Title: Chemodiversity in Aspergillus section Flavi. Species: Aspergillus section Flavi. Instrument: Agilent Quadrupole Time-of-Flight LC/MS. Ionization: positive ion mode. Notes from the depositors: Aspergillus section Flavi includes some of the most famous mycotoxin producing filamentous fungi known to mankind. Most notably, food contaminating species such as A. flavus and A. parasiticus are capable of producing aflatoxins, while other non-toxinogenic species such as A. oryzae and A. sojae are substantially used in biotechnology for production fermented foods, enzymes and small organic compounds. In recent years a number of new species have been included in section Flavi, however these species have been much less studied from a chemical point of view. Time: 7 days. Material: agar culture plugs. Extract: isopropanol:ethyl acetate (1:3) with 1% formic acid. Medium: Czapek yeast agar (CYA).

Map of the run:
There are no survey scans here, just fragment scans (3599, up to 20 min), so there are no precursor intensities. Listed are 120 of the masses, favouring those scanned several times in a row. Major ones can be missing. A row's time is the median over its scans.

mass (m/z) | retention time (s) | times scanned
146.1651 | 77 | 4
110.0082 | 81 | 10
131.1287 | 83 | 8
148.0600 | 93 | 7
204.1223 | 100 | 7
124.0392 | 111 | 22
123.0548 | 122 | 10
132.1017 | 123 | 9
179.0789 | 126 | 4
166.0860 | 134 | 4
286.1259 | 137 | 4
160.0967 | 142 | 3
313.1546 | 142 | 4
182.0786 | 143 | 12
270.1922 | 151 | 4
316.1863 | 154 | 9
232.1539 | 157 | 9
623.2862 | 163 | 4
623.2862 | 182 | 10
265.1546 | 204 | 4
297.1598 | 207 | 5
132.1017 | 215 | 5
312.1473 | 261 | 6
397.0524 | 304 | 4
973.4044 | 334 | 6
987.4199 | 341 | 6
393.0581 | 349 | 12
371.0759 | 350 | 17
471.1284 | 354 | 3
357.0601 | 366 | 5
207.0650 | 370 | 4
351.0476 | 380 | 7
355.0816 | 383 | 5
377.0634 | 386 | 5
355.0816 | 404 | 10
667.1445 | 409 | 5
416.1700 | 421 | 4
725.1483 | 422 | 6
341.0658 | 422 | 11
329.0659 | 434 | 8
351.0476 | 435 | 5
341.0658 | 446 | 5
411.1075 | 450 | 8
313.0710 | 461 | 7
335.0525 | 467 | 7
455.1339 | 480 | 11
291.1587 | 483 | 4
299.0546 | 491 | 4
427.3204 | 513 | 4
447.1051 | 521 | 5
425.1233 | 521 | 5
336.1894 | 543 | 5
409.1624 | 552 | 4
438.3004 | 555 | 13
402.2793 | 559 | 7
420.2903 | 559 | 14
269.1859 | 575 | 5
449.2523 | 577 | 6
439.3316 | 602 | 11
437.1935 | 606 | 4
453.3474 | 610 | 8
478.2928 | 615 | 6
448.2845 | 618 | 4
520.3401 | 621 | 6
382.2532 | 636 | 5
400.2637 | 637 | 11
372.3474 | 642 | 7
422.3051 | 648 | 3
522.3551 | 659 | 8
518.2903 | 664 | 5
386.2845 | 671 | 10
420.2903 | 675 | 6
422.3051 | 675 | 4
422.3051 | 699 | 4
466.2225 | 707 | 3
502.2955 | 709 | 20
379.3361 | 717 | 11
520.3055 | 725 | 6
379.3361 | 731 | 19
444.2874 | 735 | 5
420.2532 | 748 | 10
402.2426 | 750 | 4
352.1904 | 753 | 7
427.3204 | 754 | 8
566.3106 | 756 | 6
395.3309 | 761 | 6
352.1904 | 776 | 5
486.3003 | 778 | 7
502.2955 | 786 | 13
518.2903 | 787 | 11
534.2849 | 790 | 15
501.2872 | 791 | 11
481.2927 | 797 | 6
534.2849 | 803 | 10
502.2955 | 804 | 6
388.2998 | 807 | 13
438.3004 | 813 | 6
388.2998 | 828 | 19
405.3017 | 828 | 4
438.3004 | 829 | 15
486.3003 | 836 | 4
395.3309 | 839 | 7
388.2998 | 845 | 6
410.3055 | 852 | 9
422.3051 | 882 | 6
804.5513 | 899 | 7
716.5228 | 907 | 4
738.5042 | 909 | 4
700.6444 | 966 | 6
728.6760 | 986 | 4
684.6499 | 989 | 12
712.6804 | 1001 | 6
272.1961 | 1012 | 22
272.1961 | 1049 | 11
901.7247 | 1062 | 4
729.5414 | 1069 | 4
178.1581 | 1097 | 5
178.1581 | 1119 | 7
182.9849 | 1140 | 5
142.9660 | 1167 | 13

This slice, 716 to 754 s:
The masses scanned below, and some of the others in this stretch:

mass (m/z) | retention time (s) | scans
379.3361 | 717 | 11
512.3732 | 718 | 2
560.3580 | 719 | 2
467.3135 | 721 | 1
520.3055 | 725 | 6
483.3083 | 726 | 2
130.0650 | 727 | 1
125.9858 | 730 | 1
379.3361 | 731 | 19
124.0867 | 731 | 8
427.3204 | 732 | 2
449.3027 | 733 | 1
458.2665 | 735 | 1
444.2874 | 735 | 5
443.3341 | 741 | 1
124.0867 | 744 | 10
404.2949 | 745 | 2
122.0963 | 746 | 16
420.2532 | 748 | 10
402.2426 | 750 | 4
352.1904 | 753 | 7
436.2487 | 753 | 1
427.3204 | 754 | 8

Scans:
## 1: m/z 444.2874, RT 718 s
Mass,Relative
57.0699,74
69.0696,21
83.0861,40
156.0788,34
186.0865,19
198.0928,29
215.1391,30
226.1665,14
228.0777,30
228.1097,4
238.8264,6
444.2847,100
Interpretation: Low-mass fragments fit 69.0696 C5H9+, 57.0699 C4H9+.

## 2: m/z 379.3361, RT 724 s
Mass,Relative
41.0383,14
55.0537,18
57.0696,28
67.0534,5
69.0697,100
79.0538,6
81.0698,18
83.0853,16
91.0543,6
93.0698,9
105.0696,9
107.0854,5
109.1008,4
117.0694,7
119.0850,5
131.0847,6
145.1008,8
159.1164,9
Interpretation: Ion formula C28H43+; adduct and structure open. Class: Steroids and steroid derivatives. A better scan would help confirm this.
Candidates, with the chance of each:
  Ergosterol, CC(C)C(C)C=CC(C)C1CCC2C3=CC=C4CC(O)CCC4(C)C3CCC21C as [M+H-H2O]+: 23%
  CC(C)C(C)C=CC(C)C1CCC2C3C(O)C=C4CC(O)CCC4(C)C3CCC12C as [M+H-2H2O]+: 7%
  CC1=C(C=CC2=CCCC3(C)C2CCC3C(C)C=CC(C)C(C)C)CC(O)CC1 as [M+H-H2O]+: 4%
  ergosta-7,22-diene-3beta,6beta-diol, CC(C)C(C)C=CC(C)C1CCC2C3=CC(O)C4CC(O)CCC4(C)C3CCC21C as [M+H-2H2O]+: 3%
  something else: 63%
Assigned peaks:
  41.0383: C3H5+
  55.0537: C4H7+
  57.0696: C4H9+
  67.0534: C5H7+
  69.0697: C5H9+
  79.0538: C6H7+
  81.0698: C6H9+
  83.0853: C6H11+
  91.0543: C7H7+
  93.0698: C7H9+
  105.0696: C8H9+
  107.0854: C8H11+
  109.1008: C8H13+
  117.0694: C9H9+
  119.0850: C9H11+
  131.0847: C10H11+
  145.1008: C11H13+
  159.1164: C12H15+

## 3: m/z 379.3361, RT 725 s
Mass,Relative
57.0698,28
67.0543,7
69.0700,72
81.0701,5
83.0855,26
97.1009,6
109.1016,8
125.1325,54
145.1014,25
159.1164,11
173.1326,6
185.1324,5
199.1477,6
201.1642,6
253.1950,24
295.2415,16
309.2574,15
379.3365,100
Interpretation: Tentatively Ergosterol, CC(C)C(C)C=CC(C)C1CCC2C3=CC=C4CC(O)CCC4(C)C3CCC21C (C28H44O, [M+H-H2O]+).
Candidates for C28H44O [M+H-H2O]+, with the chance of each:
  Ergosterol, CC(C)C(C)C=CC(C)C1CCC2C3=CC=C4CC(O)CCC4(C)C3CCC21C: 56%
  something else: 44%
Assigned peaks:
  57.0698: C4H9+
  67.0543: C5H7+
  69.0700: C5H9+
  81.0701: C6H9+
  83.0855: C6H11+
  97.1009: C7H13+
  109.1016: C8H13+
  125.1325: C9H17+
  145.1014: C11H13+
  159.1164: C12H15+
  173.1326: C13H17+
  185.1324: C14H17+
  199.1477: C15H19+
  201.1642: C15H21+
  253.1950: C19H25+
  295.2415: C22H31+
  309.2574: C23H33+
  379.3365: precursor

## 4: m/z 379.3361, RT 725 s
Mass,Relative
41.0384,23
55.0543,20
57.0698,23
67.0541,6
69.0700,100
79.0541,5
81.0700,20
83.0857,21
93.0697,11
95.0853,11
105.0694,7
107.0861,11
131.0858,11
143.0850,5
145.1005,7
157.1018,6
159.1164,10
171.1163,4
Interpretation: Ion formula C28H43+; adduct and structure open. Class: Steroids and steroid derivatives. A better scan would help confirm this.
Candidates, with the chance of each:
  Ergosterol, CC(C)C(C)C=CC(C)C1CCC2C3=CC=C4CC(O)CCC4(C)C3CCC21C as [M+H-H2O]+: 23%
  CC(C)C(C)C=CC(C)C1CCC2C3C(O)C=C4CC(O)CCC4(C)C3CCC12C as [M+H-2H2O]+: 7%
  CC1=C(C=CC2=CCCC3(C)C2CCC3C(C)C=CC(C)C(C)C)CC(O)CC1 as [M+H-H2O]+: 4%
  ergosta-7,22-diene-3beta,6beta-diol, CC(C)C(C)C=CC(C)C1CCC2C3=CC(O)C4CC(O)CCC4(C)C3CCC21C as [M+H-2H2O]+: 3%
  something else: 63%
Assigned peaks:
  41.0384: C3H5+
  55.0543: C4H7+
  57.0698: C4H9+
  67.0541: C5H7+
  69.0700: C5H9+
  79.0541: C6H7+
  81.0700: C6H9+
  83.0857: C6H11+
  93.0697: C7H9+
  95.0853: C7H11+
  105.0694: C8H9+
  107.0861: C8H11+
  131.0858: C10H11+
  143.0850: C11H11+
  145.1005: C11H13+
  157.1018: C12H13+
  159.1164: C12H15+
  171.1163: C13H15+

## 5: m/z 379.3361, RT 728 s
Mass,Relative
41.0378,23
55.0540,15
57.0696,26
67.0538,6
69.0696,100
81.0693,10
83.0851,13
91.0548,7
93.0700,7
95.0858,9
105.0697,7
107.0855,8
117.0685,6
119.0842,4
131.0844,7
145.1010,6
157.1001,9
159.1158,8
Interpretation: Ion formula C28H43+; adduct and structure open. A better scan would help confirm this.
Candidates, with the chance of each:
  Ergosterol, CC(C)C(C)C=CC(C)C1CCC2C3=CC=C4CC(O)CCC4(C)C3CCC21C as [M+H-H2O]+: 23%
  CC(C)C(C)C=CC(C)C1CCC2C3C(O)C=C4CC(O)CCC4(C)C3CCC12C as [M+H-2H2O]+: 7%
  CC1=C(C=CC2=CCCC3(C)C2CCC3C(C)C=CC(C)C(C)C)CC(O)CC1 as [M+H-H2O]+: 4%
  ergosta-7,22-diene-3beta,6beta-diol, CC(C)C(C)C=CC(C)C1CCC2C3=CC(O)C4CC(O)CCC4(C)C3CCC21C as [M+H-2H2O]+: 3%
  something else: 63%
Assigned peaks:
  41.0378: C3H5+
  55.0540: C4H7+
  57.0696: C4H9+
  67.0538: C5H7+
  69.0696: C5H9+
  81.0693: C6H9+
  83.0851: C6H11+
  91.0548: C7H7+
  93.0700: C7H9+
  95.0858: C7H11+
  105.0697: C8H9+
  107.0855: C8H11+
  131.0844: C10H11+
  145.1010: C11H13+
  157.1001: C12H13+
  159.1158: C12H15+

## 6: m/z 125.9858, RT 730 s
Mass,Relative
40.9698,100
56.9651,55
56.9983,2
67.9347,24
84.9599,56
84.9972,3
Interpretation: Reads as inorganic or metal-containing ion.

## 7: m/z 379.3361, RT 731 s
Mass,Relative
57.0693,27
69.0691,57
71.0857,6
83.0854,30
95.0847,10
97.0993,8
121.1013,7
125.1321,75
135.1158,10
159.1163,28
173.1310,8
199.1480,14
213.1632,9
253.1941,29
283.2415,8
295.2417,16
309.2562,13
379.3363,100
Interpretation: Tentatively Ergosterol, CC(C)C(C)C=CC(C)C1CCC2C3=CC=C4CC(O)CCC4(C)C3CCC21C (C28H44O, [M+H-H2O]+).
Candidates for C28H44O [M+H-H2O]+, with the chance of each:
  Ergosterol, CC(C)C(C)C=CC(C)C1CCC2C3=CC=C4CC(O)CCC4(C)C3CCC21C: 55%
  something else: 45%
Assigned peaks:
  57.0693: C4H9+
  69.0691: C5H9+
  71.0857: C5H11+
  83.0854: C6H11+
  95.0847: C7H11+
  121.1013: C9H13+
  125.1321: C9H17+
  135.1158: C10H15+
  159.1163: C12H15+
  199.1480: C15H19+
  213.1632: C16H21+
  253.1941: C19H25+
  283.2415: C21H31+
  295.2417: C22H31+
  309.2562: C23H33+
  379.3363: precursor

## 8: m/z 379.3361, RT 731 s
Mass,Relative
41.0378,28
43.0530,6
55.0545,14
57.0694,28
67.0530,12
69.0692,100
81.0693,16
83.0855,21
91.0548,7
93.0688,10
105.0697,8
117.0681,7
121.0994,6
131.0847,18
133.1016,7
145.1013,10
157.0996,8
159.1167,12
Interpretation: Ion formula C28H43+; adduct and structure open. Class: Steroids and steroid derivatives. A better scan would help confirm this.
Candidates, with the chance of each:
  Ergosterol, CC(C)C(C)C=CC(C)C1CCC2C3=CC=C4CC(O)CCC4(C)C3CCC21C as [M+H-H2O]+: 23%
  CC(C)C(C)C=CC(C)C1CCC2C3C(O)C=C4CC(O)CCC4(C)C3CCC12C as [M+H-2H2O]+: 7%
  CC1=C(C=CC2=CCCC3(C)C2CCC3C(C)C=CC(C)C(C)C)CC(O)CC1 as [M+H-H2O]+: 4%
  ergosta-7,22-diene-3beta,6beta-diol, CC(C)C(C)C=CC(C)C1CCC2C3=CC(O)C4CC(O)CCC4(C)C3CCC21C as [M+H-2H2O]+: 3%
  something else: 63%
Assigned peaks:
  41.0378: C3H5+
  55.0545: C4H7+
  57.0694: C4H9+
  69.0692: C5H9+
  81.0693: C6H9+
  83.0855: C6H11+
  91.0548: C7H7+
  93.0688: C7H9+
  105.0697: C8H9+
  131.0847: C10H11+
  133.1016: C10H13+
  145.1013: C11H13+
  159.1167: C12H15+

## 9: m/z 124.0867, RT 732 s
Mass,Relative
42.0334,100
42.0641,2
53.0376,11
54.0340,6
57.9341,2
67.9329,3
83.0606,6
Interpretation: C6H10N3+; most likely C6H9N3 as [M+H]+. No structure assigned.
Candidates for C6H9N3 [M+H]+, with the chance of each:
  2,4,6-trimethyl-1,3,5-triazine, Cc1nc(C)nc(C)n1: 18%
  something else: 82%
Assigned peaks:
  42.0334: C2H4N+
  53.0376: C4H5+
  54.0340: C3H4N+
  83.0606: C4H7N2+

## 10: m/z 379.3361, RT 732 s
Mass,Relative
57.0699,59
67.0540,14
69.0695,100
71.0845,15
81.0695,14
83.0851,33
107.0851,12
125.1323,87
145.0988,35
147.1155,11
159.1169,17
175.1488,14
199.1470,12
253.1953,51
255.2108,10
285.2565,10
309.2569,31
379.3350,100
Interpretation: Tentatively Ergosterol, CC(C)C(C)C=CC(C)C1CCC2C3=CC=C4CC(O)CCC4(C)C3CCC21C (C28H44O, [M+H-H2O]+).
Candidates for C28H44O [M+H-H2O]+, with the chance of each:
  Ergosterol, CC(C)C(C)C=CC(C)C1CCC2C3=CC=C4CC(O)CCC4(C)C3CCC21C: 56%
  something else: 44%
Assigned peaks:
  57.0699: C4H9+
  67.0540: C5H7+
  69.0695: C5H9+
  71.0845: C5H11+
  81.0695: C6H9+
  83.0851: C6H11+
  107.0851: C8H11+
  125.1323: C9H17+
  159.1169: C12H15+
  199.1470: C15H19+
  253.1953: C19H25+
  255.2108: C19H27+
  285.2565: C21H33+
  309.2569: C23H33+
  379.3350: precursor

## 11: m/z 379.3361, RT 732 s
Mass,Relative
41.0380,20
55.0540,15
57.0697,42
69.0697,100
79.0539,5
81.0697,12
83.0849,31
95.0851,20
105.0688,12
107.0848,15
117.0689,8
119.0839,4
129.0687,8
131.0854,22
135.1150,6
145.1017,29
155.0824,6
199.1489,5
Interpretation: Ion formula C28H43+; adduct and structure open. A better scan would help confirm this.
Candidates, with the chance of each:
  Ergosterol, CC(C)C(C)C=CC(C)C1CCC2C3=CC=C4CC(O)CCC4(C)C3CCC21C as [M+H-H2O]+: 23%
  CC(C)C(C)C=CC(C)C1CCC2C3C(O)C=C4CC(O)CCC4(C)C3CCC12C as [M+H-2H2O]+: 7%
  CC1=C(C=CC2=CCCC3(C)C2CCC3C(C)C=CC(C)C(C)C)CC(O)CC1 as [M+H-H2O]+: 4%
  ergosta-7,22-diene-3beta,6beta-diol, CC(C)C(C)C=CC(C)C1CCC2C3=CC(O)C4CC(O)CCC4(C)C3CCC21C as [M+H-2H2O]+: 3%
  something else: 63%
Assigned peaks:
  41.0380: C3H5+
  55.0540: C4H7+
  57.0697: C4H9+
  69.0697: C5H9+
  79.0539: C6H7+
  81.0697: C6H9+
  83.0849: C6H11+
  95.0851: C7H11+
  105.0688: C8H9+
  107.0848: C8H11+
  117.0689: C9H9+
  129.0687: C10H9+
  131.0854: C10H11+
  145.1017: C11H13+

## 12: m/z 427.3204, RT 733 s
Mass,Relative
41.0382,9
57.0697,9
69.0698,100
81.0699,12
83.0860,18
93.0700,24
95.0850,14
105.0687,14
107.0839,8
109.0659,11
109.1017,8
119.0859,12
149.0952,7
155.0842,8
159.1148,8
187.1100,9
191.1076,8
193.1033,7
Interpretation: C28H43O3+; most likely C28H42O3 as [M+H]+. No structure assigned.
Candidates for C28H42O3 [M+H]+, with the chance of each:
  CC(C)=C(C)C=CC(C)C1CCC2C1(C)CCC1C23C=CC2(CC(O)CCC12C)OO3: 38%
  C=C(CCC(C)C1CCC2C34C=CC5(CC(O)CCC5(C)C3=CCC12C)OO4)C(C)C: 9%
  something else: 53%
Assigned peaks:
  41.0382: C3H5+
  57.0697: C4H9+
  69.0698: C5H9+
  81.0699: C6H9+
  83.0860: C6H11+
  93.0700: C7H9+
  95.0850: C7H11+
  105.0687: C8H9+
  109.1017: C8H13+
  119.0859: C9H11+
  149.0952: C10H13O+

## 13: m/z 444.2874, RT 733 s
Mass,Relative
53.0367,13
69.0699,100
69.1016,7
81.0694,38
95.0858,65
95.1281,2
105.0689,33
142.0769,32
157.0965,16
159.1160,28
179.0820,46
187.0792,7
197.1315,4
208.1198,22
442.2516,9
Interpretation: Low-mass fragments fit 159.1160 C12H15+, 95.0858 C7H11+, 81.0694 C6H9+, 69.0699 C5H9+.

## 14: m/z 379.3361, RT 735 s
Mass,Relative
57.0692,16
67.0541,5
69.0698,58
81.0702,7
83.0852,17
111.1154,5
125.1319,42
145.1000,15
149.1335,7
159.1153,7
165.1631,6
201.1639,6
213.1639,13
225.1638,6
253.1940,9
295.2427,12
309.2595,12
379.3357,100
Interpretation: Tentatively Ergosterol, CC(C)C(C)C=CC(C)C1CCC2C3=CC=C4CC(O)CCC4(C)C3CCC21C (C28H44O, [M+H-H2O]+).
Candidates for C28H44O [M+H-H2O]+, with the chance of each:
  Ergosterol, CC(C)C(C)C=CC(C)C1CCC2C3=CC=C4CC(O)CCC4(C)C3CCC21C: 56%
  something else: 44%
Assigned peaks:
  57.0692: C4H9+
  67.0541: C5H7+
  69.0698: C5H9+
  81.0702: C6H9+
  83.0852: C6H11+
  125.1319: C9H17+
  145.1000: C11H13+
  165.1631: C12H21+
  201.1639: C15H21+
  213.1639: C16H21+
  225.1638: C17H21+
  253.1940: C19H25+
  295.2427: C22H31+
  379.3357: precursor

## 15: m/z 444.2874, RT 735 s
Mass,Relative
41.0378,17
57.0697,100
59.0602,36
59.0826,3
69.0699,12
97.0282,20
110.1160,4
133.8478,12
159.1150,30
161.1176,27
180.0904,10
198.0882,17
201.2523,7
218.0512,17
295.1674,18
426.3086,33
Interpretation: Low-mass fragments fit 161.1176 C8H17O3+, 97.0282 C5H5O2+, 69.0699 C5H9+, 59.0602 C2H7N2+, 57.0697 C4H9+.

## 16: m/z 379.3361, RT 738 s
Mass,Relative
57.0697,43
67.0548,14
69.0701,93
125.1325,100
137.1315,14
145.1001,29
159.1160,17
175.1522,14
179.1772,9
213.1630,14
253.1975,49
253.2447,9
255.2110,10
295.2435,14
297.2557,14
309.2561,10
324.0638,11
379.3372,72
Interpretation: Tentatively Ergosterol, CC(C)C(C)C=CC(C)C1CCC2C3=CC=C4CC(O)CCC4(C)C3CCC21C (C28H44O, [M+H-H2O]+).
Candidates for C28H44O [M+H-H2O]+, with the chance of each:
  Ergosterol, CC(C)C(C)C=CC(C)C1CCC2C3=CC=C4CC(O)CCC4(C)C3CCC21C: 55%
  something else: 45%
Assigned peaks:
  57.0697: C4H9+
  67.0548: C5H7+
  69.0701: C5H9+
  125.1325: C9H17+
  137.1315: C10H17+
  145.1001: C11H13+
  159.1160: C12H15+
  213.1630: C16H21+
  255.2110: C19H27+
  309.2561: C23H33+
  379.3372: precursor

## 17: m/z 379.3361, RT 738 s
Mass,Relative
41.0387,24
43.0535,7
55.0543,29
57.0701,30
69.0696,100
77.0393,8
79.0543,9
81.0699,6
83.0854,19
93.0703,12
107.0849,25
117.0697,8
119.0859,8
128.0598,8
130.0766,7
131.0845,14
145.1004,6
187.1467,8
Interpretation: Ion formula C28H43+; adduct and structure open. A better scan would help confirm this.
Candidates, with the chance of each:
  Ergosterol, CC(C)C(C)C=CC(C)C1CCC2C3=CC=C4CC(O)CCC4(C)C3CCC21C as [M+H-H2O]+: 23%
  CC(C)C(C)C=CC(C)C1CCC2C3C(O)C=C4CC(O)CCC4(C)C3CCC12C as [M+H-2H2O]+: 7%
  CC1=C(C=CC2=CCCC3(C)C2CCC3C(C)C=CC(C)C(C)C)CC(O)CC1 as [M+H-H2O]+: 4%
  ergosta-7,22-diene-3beta,6beta-diol, CC(C)C(C)C=CC(C)C1CCC2C3=CC(O)C4CC(O)CCC4(C)C3CCC21C as [M+H-2H2O]+: 3%
  something else: 63%
Assigned peaks:
  41.0387: C3H5+
  43.0535: C3H7+
  55.0543: C4H7+
  57.0701: C4H9+
  69.0696: C5H9+
  77.0393: C6H5+
  79.0543: C6H7+
  81.0699: C6H9+
  83.0854: C6H11+
  93.0703: C7H9+
  107.0849: C8H11+
  117.0697: C9H9+
  119.0859: C9H11+
  131.0845: C10H11+
  145.1004: C11H13+

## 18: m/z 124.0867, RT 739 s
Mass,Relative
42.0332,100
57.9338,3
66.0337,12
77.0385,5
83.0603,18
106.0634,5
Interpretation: C6H10N3+; most likely C6H9N3 as [M+H]+. No structure assigned.
Candidates for C6H9N3 [M+H]+, with the chance of each:
  2,4,6-trimethyl-1,3,5-triazine, Cc1nc(C)nc(C)n1: 31%
  something else: 69%
Assigned peaks:
  42.0332: C2H4N+
  66.0337: C4H4N+
  83.0603: C4H7N2+

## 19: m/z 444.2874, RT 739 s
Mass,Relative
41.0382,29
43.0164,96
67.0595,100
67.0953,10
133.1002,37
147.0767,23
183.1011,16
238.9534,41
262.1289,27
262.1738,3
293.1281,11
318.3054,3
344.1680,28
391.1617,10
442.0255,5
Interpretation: Low-mass fragments fit 147.0767 C5H11N2O3+, 41.0382 C3H5+.

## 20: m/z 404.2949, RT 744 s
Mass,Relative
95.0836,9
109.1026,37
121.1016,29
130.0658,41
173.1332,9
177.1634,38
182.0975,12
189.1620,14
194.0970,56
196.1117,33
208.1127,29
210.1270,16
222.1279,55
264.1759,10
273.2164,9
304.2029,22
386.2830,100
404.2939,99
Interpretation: Best ion formula, uncertain: C28H38NO+.
Assigned peaks:
  121.1016: C9H13+
  130.0658: C9H8N+
  177.1634: C13H21+
  194.0970: C14H12N+
  196.1117: C14H14N+
  208.1127: C15H14N+
  210.1270: C15H16N+
  222.1279: C16H16N+
  386.2830: C28H36N+
  404.2939: precursor

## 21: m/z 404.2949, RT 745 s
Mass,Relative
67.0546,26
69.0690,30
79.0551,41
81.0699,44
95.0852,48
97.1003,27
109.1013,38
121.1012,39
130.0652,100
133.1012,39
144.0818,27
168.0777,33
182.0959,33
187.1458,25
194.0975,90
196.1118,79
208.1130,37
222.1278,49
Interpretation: Low-mass fragments fit 133.1012 C10H13+, 130.0652 C9H8N+, 121.1012 C9H13+, 109.1013 C8H13+, 97.1003 C7H13+, 95.0852 C7H11+, 81.0699 C6H9+, 67.0546 C5H7+. Often a marker: 130.0652 (indole methylene); isomers are possible.

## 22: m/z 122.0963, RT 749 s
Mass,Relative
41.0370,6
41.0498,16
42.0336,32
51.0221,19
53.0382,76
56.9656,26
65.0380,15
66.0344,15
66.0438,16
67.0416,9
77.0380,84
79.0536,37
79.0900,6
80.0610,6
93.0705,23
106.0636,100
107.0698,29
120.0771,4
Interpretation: Ion formula C8H12N+; adduct and structure open.
Assigned peaks:
  42.0336: C2H4N+
  51.0221: C4H3+
  53.0382: C4H5+
  65.0380: C5H5+
  66.0344: C4H4N+
  77.0380: C6H5+
  79.0536: C6H7+
  93.0705: C7H9+

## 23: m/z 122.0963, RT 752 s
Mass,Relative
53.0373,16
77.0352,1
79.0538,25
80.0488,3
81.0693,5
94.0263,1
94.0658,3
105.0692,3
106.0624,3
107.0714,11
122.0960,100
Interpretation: Ion formula C8H12N+; adduct and structure open. Class: Pyridines and derivatives. A better scan would help confirm this.
Assigned peaks:
  79.0538: C6H7+
  80.0488: C5H6N+
  81.0693: C6H9+
  94.0658: C6H8N+
  105.0692: C8H9+
  122.0960: precursor

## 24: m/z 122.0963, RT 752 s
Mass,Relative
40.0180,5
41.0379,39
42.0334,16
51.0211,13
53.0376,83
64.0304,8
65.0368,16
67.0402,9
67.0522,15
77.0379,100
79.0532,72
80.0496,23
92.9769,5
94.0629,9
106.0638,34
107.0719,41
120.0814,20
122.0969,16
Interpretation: Ion formula C8H12N+; adduct and structure open. A better scan would help confirm this.
Assigned peaks:
  40.0180: C2H2N+
  41.0379: C3H5+
  42.0334: C2H4N+
  53.0376: C4H5+
  77.0379: C6H5+
  79.0532: C6H7+
  80.0496: C5H6N+
  107.0719: C7H9N+•
  122.0969: precursor

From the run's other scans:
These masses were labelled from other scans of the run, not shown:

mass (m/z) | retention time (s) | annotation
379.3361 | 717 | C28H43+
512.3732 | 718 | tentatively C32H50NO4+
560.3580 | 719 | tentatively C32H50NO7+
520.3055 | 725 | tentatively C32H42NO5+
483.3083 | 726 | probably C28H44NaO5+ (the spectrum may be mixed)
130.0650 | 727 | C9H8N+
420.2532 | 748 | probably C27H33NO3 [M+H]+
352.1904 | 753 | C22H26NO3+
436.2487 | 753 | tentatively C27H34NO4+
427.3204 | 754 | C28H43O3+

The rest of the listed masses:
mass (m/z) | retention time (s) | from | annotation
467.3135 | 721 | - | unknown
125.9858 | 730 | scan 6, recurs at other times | probably an inorganic or metal-containing ion (perhaps background, or a peak's tail)
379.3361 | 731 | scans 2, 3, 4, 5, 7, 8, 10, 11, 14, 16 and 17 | tentatively Ergosterol, C28H44O [M+H-H2O]+
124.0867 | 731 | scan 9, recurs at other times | probably C6H9N3 [M+H]+ (perhaps background, or a peak's tail)
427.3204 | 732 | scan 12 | probably C28H42O3 [M+H]+
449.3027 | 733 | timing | probably [M+Na]+ of the molecule that gives 427.3204 (C28H42O3)
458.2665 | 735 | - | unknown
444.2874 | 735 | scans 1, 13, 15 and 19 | unknown
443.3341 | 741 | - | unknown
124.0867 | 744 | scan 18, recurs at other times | probably C6H9N3 [M+H]+ (perhaps background, or a peak's tail)
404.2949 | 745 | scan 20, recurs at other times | tentatively C28H38NO+ (perhaps background, or a peak's tail)
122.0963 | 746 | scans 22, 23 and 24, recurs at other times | C8H12N+ (perhaps background, or a peak's tail)
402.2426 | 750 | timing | probably [M+H-H2O]+ of the molecule that gives 420.2532 (C27H33NO3)

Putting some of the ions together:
- At 732 s, 2 masses probably come from one molecule, C28H42O3: 427.3204 [M+H]+ and 449.3027 [M+Na]+.
- At 748 s, 2 masses probably come from one molecule, C27H33NO3: 420.2532 [M+H]+ and 402.2426 [M+H-H2O]+.